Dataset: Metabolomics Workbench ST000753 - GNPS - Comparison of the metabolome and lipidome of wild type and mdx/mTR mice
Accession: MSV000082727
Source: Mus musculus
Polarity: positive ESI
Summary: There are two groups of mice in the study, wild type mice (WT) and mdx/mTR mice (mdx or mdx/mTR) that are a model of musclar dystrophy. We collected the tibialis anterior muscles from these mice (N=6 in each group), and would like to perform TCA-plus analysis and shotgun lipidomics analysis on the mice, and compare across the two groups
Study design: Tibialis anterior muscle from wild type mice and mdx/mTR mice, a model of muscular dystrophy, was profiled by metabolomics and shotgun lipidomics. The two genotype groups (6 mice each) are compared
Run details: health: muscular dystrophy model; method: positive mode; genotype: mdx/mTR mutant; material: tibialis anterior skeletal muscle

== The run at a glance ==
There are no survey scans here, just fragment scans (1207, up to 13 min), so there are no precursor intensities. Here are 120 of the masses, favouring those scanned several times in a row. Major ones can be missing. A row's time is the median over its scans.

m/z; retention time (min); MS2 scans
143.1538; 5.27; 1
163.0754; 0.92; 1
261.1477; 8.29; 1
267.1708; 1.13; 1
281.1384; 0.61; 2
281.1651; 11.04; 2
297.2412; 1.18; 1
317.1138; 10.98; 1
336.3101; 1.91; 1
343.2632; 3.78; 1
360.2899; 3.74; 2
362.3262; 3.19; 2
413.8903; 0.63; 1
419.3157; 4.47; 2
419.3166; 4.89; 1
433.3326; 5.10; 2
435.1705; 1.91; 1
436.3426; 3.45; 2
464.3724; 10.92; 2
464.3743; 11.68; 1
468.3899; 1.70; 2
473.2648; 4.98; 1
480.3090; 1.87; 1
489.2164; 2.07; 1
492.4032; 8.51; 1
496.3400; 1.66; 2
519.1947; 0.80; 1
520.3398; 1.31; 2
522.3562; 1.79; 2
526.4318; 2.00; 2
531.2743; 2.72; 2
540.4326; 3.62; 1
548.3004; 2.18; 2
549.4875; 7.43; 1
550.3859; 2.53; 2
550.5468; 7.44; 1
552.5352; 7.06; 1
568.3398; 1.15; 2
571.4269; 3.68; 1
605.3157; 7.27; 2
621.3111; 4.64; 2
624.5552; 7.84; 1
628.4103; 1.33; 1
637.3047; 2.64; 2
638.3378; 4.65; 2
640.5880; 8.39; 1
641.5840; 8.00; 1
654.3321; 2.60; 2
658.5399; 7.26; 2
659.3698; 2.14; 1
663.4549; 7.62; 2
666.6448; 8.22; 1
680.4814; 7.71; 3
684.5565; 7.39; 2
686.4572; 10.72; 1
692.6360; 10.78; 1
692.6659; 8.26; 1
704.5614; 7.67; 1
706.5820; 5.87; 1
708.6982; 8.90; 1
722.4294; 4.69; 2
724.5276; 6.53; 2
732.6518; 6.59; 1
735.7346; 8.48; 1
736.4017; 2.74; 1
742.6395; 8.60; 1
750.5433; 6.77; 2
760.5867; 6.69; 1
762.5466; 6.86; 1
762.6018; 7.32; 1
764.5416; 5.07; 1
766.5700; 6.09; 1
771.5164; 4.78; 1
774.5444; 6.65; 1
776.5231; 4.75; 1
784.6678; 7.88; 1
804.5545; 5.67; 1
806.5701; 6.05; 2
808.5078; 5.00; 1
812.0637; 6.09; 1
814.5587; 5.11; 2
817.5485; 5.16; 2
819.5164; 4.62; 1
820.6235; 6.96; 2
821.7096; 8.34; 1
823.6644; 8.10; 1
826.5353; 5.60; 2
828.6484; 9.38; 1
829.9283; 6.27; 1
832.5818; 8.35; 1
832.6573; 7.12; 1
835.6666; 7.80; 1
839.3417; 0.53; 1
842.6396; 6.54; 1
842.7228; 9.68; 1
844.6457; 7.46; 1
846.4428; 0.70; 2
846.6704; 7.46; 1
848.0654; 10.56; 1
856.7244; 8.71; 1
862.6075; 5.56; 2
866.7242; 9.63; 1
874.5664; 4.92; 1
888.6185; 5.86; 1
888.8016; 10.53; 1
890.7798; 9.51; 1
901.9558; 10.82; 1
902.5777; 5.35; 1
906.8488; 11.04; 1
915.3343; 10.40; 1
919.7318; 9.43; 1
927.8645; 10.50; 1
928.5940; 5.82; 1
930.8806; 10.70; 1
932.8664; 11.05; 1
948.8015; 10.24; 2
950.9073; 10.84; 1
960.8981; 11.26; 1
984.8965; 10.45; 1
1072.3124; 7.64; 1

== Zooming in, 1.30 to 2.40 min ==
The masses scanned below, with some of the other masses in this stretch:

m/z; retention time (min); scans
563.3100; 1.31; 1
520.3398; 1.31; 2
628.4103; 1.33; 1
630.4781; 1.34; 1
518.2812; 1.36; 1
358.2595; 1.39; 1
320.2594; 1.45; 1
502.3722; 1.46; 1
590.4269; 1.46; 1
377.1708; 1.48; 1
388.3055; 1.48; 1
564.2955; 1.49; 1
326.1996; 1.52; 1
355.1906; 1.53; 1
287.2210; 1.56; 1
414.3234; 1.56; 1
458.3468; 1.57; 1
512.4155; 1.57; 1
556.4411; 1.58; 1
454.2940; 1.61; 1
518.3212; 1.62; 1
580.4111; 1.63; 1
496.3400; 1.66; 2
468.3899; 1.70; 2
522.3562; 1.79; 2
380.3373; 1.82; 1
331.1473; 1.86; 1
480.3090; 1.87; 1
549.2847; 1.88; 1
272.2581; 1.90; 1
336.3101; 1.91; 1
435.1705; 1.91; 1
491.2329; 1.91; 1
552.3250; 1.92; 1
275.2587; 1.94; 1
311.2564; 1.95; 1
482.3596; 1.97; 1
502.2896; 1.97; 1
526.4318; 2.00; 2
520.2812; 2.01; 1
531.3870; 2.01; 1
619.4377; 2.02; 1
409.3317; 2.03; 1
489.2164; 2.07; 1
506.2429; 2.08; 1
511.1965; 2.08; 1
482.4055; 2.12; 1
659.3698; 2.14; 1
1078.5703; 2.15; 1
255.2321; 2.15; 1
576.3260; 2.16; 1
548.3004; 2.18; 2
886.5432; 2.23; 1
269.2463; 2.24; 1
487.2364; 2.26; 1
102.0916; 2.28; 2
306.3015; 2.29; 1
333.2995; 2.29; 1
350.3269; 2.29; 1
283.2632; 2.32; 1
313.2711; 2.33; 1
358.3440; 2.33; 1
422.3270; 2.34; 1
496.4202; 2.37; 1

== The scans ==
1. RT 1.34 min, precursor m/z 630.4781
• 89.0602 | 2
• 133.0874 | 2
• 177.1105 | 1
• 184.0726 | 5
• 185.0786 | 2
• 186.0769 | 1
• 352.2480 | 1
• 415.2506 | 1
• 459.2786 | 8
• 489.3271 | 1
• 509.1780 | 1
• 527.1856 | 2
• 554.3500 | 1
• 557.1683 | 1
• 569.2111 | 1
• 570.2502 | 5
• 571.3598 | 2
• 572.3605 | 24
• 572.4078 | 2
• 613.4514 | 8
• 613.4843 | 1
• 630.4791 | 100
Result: Best ion formula, uncertain: C31H68NO11+. The call may need more than this one scan.

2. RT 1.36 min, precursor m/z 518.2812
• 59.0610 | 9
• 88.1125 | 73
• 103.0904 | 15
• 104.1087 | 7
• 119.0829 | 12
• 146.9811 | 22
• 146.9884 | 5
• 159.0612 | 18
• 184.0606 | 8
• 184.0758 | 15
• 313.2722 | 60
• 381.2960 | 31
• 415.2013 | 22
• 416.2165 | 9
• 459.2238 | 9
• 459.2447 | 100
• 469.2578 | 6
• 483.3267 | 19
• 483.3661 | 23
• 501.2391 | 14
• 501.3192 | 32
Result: Fragments with one fitting formula: 88.1125 C5H14N+, 59.0610 C2H7N2+. Formula: undetermined. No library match.

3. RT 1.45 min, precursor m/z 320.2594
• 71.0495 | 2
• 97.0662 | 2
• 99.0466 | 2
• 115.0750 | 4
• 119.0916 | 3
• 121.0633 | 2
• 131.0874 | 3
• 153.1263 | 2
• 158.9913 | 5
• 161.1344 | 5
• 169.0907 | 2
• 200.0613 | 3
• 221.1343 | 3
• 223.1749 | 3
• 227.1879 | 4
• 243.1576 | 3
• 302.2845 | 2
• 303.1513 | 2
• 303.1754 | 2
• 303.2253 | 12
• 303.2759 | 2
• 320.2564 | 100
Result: Best ion formula, uncertain: C20H34NO2+.

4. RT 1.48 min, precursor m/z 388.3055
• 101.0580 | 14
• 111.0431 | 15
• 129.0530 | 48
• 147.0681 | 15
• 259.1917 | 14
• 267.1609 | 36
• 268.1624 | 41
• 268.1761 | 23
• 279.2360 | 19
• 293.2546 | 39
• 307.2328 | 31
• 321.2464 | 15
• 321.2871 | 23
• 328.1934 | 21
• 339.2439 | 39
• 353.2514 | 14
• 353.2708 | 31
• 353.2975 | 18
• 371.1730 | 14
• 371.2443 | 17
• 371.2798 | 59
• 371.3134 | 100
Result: Losses from the precursor: NH3 to 371.2798. Formula: undetermined. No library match.

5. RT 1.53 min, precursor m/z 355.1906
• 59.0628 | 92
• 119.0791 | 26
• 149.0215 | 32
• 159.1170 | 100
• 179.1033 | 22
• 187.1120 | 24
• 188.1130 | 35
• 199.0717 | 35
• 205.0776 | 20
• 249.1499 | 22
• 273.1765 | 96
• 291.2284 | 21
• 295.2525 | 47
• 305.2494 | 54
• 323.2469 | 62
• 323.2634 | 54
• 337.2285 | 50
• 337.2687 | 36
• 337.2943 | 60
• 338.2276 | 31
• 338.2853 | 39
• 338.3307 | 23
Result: Best ion formula, uncertain: C22H27O4+.

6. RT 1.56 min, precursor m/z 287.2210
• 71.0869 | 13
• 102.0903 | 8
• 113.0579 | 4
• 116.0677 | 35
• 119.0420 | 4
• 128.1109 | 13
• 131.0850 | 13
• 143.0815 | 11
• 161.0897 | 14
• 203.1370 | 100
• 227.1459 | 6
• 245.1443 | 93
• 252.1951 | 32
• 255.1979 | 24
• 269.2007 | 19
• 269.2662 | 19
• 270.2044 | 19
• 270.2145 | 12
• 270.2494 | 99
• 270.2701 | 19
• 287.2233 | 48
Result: Formula: undetermined. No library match.

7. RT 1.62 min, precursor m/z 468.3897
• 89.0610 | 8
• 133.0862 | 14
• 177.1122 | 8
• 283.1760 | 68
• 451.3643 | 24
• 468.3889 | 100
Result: Ion C24H54NO7+, likely [M+NH4]+ of C24H50O7; structure open. Likely class: Organooxygen compounds.
Fragment ions: m/z 283.1760 C12H27O7+ | m/z 451.3643 C24H51O7+ (NH3 lost) | m/z 468.3889 C24H54NO7+ (precursor)
Candidates for C24H50O7 [M+NH4]+, with the chance of each: Hexaethylene glycol monododecyl ether, CCCCCCCCCCCCOCCOCCOCCOCCOCCOCCO (0.45) | CCCCCCCCCCC(C)OCCOCCOCCOCCOCCOCCO (in silico) (0.04) | CCCCCCCC(CCCC)OCCOCCOCCOCCOCCOCCO (0.03) | something else (0.48)

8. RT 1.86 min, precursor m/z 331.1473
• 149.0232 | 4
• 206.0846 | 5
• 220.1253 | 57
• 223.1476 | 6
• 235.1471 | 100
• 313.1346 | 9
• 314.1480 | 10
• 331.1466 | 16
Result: Ranked ion formulas (unconfirmed): C19H24O3P+, score 0.08. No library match.

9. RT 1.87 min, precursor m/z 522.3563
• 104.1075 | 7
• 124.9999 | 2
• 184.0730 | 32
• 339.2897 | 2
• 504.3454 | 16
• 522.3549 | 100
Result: Lipid: LPC 18:1 (C26H52NO7P, [M+H]+).
Fragment ions: m/z 104.1075 C5H14NO+ | m/z 124.9999 C2H6O4P+ | m/z 184.0730 C5H15NO4P+ | m/z 339.2897 C21H39O3+ | m/z 504.3454 C26H51NO6P+ (H2O lost) | m/z 522.3549 C26H53NO7P+ (precursor)

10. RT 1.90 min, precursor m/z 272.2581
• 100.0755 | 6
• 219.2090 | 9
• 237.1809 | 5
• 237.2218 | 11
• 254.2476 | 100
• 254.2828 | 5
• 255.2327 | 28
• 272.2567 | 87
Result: Best ion formula, uncertain: C16H34NO2+.
Fragment ions: m/z 100.0755 C5H10NO+ | m/z 237.2218 C16H29O+ (H2O + NH3 lost) | m/z 254.2476 C16H32NO+ (H2O lost) | m/z 255.2327 C16H31O2+ (NH3 lost) | m/z 272.2567 C16H34NO2+ (precursor)

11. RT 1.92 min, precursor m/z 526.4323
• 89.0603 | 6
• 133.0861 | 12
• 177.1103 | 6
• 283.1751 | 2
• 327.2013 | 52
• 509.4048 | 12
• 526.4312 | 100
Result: Ion C27H60NO8+, likely [M+NH4]+ of C27H56O8; structure open. Likely class: Organooxygen compounds.
Fragment ions: m/z 283.1751 C12H27O7+ | m/z 327.2013 C14H31O8+ | m/z 509.4048 C27H57O8+ (NH3 lost) | m/z 526.4312 C27H60NO8+ (precursor)

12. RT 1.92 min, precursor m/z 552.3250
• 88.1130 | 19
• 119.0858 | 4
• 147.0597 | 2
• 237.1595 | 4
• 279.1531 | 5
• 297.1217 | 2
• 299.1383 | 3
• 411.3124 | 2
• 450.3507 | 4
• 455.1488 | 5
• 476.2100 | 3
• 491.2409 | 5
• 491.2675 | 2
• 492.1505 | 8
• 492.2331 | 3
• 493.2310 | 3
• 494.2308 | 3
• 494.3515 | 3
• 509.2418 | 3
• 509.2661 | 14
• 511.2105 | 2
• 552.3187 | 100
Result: Fragments with one fitting formula: 119.0858 C9H11+, 88.1130 C5H14N+. Formula: undetermined. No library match.

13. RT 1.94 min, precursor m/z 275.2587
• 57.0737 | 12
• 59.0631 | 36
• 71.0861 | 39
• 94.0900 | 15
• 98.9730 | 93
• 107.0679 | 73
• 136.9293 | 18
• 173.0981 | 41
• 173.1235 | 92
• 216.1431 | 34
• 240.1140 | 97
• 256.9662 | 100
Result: Best ion formula, uncertain: C16H35O3+. The call may need more than this one scan.

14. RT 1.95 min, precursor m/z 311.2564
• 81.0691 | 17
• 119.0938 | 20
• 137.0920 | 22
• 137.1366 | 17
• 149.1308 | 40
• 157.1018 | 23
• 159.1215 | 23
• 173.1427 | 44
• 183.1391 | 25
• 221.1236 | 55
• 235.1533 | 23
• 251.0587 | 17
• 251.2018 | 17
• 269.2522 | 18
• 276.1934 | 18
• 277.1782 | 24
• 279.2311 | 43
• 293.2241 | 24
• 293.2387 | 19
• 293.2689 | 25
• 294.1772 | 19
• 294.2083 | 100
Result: Losses from the precursor: CH4O to 279.2311. Fragments with one fitting formula: 81.0691 C6H9+. Formula: undetermined. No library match.

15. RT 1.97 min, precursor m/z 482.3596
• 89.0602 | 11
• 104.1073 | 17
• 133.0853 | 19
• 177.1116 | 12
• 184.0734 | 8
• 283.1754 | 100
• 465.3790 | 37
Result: Best ion formula, uncertain: C24H53NO6P+.

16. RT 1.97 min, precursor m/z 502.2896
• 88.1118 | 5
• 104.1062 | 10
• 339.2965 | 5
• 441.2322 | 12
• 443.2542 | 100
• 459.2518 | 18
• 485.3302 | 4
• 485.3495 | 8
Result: Ion C23H46NNaO7P+, likely [M+Na]+ of C23H46NO7P; structure open. Likely class: Glycerophospholipids. Another ion of the same compound would help confirm this.
Fragment ions: m/z 88.1118 C5H14N+ | m/z 104.1062 C5H14NO+

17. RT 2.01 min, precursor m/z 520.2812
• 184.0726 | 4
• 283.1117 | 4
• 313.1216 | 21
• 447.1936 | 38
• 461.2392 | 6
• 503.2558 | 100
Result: Losses from the precursor: NH3 to 503.2558. Ranked ion formulas (unconfirmed): C30H38N3O5+, score 0.76; C27H42N3O5S+, score 0.19. Assuming C30H38N3O5+: assigned ions: 503.2558 C30H35N2O5+, 447.1936 C26H27N2O5+, 313.1216 C22H17O2+, 283.1117 C21H15O+. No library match.

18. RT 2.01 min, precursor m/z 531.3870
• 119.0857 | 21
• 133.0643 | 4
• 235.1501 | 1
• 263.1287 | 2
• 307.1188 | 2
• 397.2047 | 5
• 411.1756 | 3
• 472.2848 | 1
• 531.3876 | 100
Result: Appears at about the same time as scan 11, and together they fit one molecule, C27H56O8, as [M+NH4]+ there and [M+Na]+ here. That would make the ion C27H56NaO8+.
Fragment ions: m/z 119.0857 C9H11+ | m/z 133.0643 C9H9O+ | m/z 531.3876 C27H56NaO8+ (precursor)

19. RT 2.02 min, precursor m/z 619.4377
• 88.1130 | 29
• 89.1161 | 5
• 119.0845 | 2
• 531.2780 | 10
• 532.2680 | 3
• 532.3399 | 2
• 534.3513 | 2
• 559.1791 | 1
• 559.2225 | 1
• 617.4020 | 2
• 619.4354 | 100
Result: Best ion formula, uncertain: C31H64NaO10+. Another ion of the same compound would help confirm this.

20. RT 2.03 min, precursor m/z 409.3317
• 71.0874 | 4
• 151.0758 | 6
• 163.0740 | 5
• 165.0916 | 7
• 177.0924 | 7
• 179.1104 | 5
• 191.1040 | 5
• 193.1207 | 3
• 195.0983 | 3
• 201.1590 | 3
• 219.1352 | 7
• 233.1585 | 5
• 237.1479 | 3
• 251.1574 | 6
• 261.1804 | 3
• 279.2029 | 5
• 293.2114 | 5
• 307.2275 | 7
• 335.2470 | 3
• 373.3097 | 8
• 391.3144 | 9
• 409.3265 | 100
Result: Losses from the precursor: 2 H2O to 373.3097. Fragments with one fitting formula: 165.0916 C10H13O2+. Formula: undetermined. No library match.

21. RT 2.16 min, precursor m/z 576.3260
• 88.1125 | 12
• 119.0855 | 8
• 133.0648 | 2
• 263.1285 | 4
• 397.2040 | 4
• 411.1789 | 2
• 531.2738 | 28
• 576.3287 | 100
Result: Fragments with one fitting formula: 119.0855 C9H11+, 88.1125 C5H14N+. Formula: undetermined. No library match.

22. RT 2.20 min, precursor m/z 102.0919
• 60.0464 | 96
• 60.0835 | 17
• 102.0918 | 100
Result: Best ion formula, uncertain: C5H12NO+.

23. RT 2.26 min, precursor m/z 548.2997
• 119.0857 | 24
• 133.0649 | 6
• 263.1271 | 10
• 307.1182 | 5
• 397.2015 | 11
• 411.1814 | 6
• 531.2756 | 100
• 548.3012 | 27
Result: Ion C33H42NO6+, likely [M+NH4]+ of C33H38O6; structure open.
Fragment ions: m/z 119.0857 C9H11+ | m/z 133.0649 C9H9O+ | m/z 263.1271 C15H19O4+ | m/z 307.1182 C16H19O6+ | m/z 397.2015 C24H29O5+ | m/z 411.1814 C24H27O6+ | m/z 531.2756 C33H39O6+ (NH3 lost) | m/z 548.3012 C33H42NO6+ (precursor)

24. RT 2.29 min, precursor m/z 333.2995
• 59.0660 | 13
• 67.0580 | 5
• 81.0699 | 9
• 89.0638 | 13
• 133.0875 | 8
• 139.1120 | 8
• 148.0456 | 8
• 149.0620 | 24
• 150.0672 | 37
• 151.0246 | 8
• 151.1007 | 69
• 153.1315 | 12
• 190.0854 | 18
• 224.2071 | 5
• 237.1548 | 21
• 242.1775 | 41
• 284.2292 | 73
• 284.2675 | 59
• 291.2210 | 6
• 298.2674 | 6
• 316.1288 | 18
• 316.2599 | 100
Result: Best ion formula, uncertain: C19H41O4+. A better scan would help confirm this.

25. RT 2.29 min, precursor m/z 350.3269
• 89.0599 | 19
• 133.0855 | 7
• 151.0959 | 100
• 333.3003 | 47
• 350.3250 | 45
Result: Tentatively 2-[2-(2-tridecoxyethoxy)ethoxy]ethanol, CCCCCCCCCCCCCOCCOCCOCCO or a related isomer (C19H40O4, [M+NH4]+). Likely class: Organooxygen compounds.
Fragment ions: m/z 151.0959 C6H15O4+ | m/z 333.3003 C19H41O4+ (NH3 lost) | m/z 350.3250 C19H44NO4+ (precursor)

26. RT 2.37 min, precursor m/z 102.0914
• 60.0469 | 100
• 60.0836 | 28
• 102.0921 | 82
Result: Best ion formula, uncertain: C5H12NO+.

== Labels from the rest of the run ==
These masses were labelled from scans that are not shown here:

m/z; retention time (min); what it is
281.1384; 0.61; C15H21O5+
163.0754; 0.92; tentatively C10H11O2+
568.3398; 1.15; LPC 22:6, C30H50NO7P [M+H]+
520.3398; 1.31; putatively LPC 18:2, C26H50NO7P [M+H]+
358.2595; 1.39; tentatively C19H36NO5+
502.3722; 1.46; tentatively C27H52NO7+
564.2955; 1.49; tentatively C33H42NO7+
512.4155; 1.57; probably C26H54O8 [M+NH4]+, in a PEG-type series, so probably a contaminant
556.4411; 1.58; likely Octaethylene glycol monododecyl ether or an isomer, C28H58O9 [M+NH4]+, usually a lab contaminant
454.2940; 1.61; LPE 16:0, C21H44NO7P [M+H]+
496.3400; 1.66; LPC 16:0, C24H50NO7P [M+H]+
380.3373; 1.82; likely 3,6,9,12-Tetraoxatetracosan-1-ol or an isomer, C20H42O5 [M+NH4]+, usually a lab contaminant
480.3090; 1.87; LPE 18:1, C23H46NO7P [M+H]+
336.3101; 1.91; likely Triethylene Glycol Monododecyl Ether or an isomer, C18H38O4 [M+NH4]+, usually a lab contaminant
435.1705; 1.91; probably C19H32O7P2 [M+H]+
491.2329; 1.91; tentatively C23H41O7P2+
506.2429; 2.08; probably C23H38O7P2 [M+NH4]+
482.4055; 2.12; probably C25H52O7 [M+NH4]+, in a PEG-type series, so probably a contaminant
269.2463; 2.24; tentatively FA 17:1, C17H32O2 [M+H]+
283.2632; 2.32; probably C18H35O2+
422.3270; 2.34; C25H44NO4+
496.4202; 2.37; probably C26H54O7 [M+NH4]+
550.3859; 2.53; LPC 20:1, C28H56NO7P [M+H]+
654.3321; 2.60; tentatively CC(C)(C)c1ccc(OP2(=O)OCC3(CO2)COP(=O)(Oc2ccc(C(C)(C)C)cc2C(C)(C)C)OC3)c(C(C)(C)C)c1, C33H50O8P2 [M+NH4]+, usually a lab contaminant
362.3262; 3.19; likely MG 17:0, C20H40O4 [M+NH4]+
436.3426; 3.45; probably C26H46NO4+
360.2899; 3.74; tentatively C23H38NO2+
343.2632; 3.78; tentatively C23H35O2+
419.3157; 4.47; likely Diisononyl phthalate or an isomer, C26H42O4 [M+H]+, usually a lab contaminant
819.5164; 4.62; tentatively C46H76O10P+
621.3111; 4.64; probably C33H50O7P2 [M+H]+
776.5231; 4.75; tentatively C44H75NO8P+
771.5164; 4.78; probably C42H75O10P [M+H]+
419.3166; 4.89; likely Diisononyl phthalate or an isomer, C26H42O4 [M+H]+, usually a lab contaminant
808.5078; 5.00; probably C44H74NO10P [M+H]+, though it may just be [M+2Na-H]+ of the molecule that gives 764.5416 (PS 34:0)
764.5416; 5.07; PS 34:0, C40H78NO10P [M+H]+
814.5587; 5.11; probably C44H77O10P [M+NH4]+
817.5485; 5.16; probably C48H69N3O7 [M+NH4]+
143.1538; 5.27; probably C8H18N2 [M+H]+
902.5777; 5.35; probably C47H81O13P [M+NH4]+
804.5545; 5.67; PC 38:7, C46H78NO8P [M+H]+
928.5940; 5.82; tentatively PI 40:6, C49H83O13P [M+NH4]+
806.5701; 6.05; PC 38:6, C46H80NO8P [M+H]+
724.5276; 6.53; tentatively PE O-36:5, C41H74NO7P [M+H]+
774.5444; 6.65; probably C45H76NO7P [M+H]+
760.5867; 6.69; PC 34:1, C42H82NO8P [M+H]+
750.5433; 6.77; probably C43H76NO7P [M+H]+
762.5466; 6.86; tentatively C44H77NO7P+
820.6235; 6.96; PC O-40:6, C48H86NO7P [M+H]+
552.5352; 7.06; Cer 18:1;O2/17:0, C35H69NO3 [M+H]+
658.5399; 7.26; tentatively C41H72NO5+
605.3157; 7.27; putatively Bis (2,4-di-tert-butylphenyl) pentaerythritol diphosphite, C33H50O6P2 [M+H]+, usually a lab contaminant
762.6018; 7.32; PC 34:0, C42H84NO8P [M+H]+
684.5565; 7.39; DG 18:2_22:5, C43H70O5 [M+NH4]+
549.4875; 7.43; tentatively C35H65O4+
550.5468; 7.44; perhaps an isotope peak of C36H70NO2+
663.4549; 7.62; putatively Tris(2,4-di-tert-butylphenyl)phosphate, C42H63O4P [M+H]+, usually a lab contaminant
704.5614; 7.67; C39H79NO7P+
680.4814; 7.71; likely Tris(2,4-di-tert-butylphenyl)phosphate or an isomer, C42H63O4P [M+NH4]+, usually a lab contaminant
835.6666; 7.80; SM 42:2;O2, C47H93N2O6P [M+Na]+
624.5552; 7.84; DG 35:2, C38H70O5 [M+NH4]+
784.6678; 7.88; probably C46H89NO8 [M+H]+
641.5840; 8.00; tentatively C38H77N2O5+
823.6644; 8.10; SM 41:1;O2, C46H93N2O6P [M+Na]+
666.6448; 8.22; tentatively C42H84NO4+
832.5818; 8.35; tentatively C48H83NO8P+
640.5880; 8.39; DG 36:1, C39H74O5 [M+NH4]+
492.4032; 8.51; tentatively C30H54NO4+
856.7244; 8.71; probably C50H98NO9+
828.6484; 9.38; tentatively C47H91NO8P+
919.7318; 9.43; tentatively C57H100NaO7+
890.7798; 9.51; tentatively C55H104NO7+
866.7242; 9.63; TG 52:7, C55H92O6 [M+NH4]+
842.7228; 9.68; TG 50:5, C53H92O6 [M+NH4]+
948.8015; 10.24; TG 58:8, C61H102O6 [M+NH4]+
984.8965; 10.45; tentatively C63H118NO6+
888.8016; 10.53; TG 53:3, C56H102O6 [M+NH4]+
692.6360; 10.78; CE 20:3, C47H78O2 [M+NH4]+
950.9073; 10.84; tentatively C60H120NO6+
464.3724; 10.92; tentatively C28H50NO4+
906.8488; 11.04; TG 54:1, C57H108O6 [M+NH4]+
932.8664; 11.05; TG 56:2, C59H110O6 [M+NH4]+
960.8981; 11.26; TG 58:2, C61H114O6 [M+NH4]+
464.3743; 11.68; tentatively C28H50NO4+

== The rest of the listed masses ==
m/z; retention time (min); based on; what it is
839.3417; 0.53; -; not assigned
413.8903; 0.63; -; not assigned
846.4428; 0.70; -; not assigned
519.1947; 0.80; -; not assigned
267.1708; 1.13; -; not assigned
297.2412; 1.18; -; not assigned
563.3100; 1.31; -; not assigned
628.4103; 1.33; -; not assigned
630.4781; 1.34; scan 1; tentatively C31H68NO11+
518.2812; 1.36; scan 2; not assigned
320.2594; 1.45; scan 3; tentatively C20H34NO2+
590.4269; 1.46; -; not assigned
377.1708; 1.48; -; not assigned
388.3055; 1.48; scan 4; not assigned
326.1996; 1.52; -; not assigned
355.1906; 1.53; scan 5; tentatively C22H27O4+
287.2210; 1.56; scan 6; not assigned
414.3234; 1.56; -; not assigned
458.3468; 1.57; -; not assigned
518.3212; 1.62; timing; probably [M+Na]+ of the molecule that gives 496.3400 (LPC 16:0)
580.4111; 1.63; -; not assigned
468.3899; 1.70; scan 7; probably C24H50O7 [M+NH4]+, in a PEG-type series, so probably a contaminant
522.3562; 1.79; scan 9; LPC 18:1, C26H52NO7P [M+H]+
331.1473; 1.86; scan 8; not assigned
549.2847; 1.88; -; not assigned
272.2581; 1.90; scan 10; tentatively C16H34NO2+
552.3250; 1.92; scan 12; not assigned
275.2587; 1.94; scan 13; tentatively C16H35O3+
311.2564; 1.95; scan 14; not assigned
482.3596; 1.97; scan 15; tentatively C24H53NO6P+
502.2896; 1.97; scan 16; probably C23H46NO7P [M+Na]+
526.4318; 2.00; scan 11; probably C27H56O8 [M+NH4]+, in a PEG-type series, so probably a contaminant
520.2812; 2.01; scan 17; not assigned
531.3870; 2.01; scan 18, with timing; probably [M+Na]+ of the molecule that gives 526.4318 (C27H56O8), in a PEG-type series, so probably a contaminant
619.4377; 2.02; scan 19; tentatively C31H64NaO10+
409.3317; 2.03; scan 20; not assigned
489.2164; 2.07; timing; probably [M+H]+ of the molecule that gives 506.2429 (C23H38O7P2)
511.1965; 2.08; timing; probably [M+Na]+ of the molecule that gives 506.2429 (C23H38O7P2)
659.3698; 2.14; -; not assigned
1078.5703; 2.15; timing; probably [2M+NH4]+ of the molecule that gives 548.3004 (C33H38O6)
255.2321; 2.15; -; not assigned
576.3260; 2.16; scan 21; not assigned
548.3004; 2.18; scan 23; probably C33H38O6 [M+NH4]+
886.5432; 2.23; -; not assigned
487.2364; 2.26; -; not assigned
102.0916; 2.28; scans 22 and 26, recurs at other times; tentatively C5H12NO+ (perhaps background, or a peak's tail)
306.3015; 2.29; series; probably a PEG-type polymer or detergent, in a series with steps of C2H4O
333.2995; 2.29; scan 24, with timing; probably [M+H]+ of the molecule that gives 350.3269 (tentatively 2-[2-(2-tridecoxyethoxy)ethoxy]ethanol or an isomer), usually a lab contaminant
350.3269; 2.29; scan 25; tentatively 2-[2-(2-tridecoxyethoxy)ethoxy]ethanol or an isomer, C19H40O4 [M+NH4]+, usually a lab contaminant
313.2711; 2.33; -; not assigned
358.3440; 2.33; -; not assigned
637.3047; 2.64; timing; probably [M+H]+ of the molecule that gives 654.3321 (C33H50O8P2), usually a lab contaminant
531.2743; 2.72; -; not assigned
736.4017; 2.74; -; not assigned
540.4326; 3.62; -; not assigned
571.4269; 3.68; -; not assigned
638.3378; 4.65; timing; probably [M+NH4]+ of the molecule that gives 621.3111 (C33H50O7P2)
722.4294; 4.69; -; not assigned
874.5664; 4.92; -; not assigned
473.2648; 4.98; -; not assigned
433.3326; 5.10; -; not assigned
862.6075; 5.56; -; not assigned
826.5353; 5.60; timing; probably [M+Na]+ of the molecule that gives 804.5545 (PC 38:7)
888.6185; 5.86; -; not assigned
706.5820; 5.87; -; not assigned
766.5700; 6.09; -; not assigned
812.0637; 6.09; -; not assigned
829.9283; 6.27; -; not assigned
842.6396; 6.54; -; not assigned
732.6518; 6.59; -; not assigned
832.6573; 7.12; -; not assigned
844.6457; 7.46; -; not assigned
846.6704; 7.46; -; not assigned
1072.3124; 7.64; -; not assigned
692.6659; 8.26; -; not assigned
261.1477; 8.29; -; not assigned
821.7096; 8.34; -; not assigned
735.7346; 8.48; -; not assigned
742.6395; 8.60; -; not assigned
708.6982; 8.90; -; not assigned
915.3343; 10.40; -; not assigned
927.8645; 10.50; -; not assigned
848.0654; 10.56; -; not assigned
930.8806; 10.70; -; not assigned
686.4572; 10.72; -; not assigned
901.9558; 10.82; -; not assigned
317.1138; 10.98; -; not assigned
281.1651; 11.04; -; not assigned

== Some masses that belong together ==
- At 1.66 min, 2 masses probably come from one molecule, LPC 16:0 (C24H50NO7P): 496.3400 [M+H]+ and 518.3212 [M+Na]+.
- At 2.00 min, 2 masses probably come from one molecule, C27H56O8, in a PEG-type series, so probably a contaminant: 526.4318 [M+NH4]+ and 531.3870 [M+Na]+.
- At 2.08 min, 3 masses probably come from one molecule, C23H38O7P2: 506.2429 [M+NH4]+, 489.2164 [M+H]+ and 511.1965 [M+Na]+.
- At 2.18 min, 2 masses probably come from one molecule, C33H38O6: 548.3004 [M+NH4]+ and 1078.5703 [2M+NH4]+.
- At 2.29 min, 2 masses probably come from one molecule, tentatively 2-[2-(2-tridecoxyethoxy)ethoxy]ethanol or an isomer (C19H40O4), usually a lab contaminant: 350.3269 [M+NH4]+ and 333.2995 [M+H]+.
- At 2.60 min, 2 masses probably come from one molecule, tentatively CC(C)(C)c1ccc(OP2(=O)OCC3(CO2)COP(=O)(Oc2ccc(C(C)(C)C)cc2C(C)(C)C)OC3)c(C(C)(C)C)c1 (C33H50O8P2), usually a lab contaminant: 654.3321 [M+NH4]+ and 637.3047 [M+H]+.
- At 4.64 min, 2 masses probably come from one molecule, C33H50O7P2: 621.3111 [M+H]+ and 638.3378 [M+NH4]+.
- At 5.67 min, 2 masses probably come from one molecule, PC 38:7 (C46H78NO8P): 804.5545 [M+H]+ and 826.5353 [M+Na]+.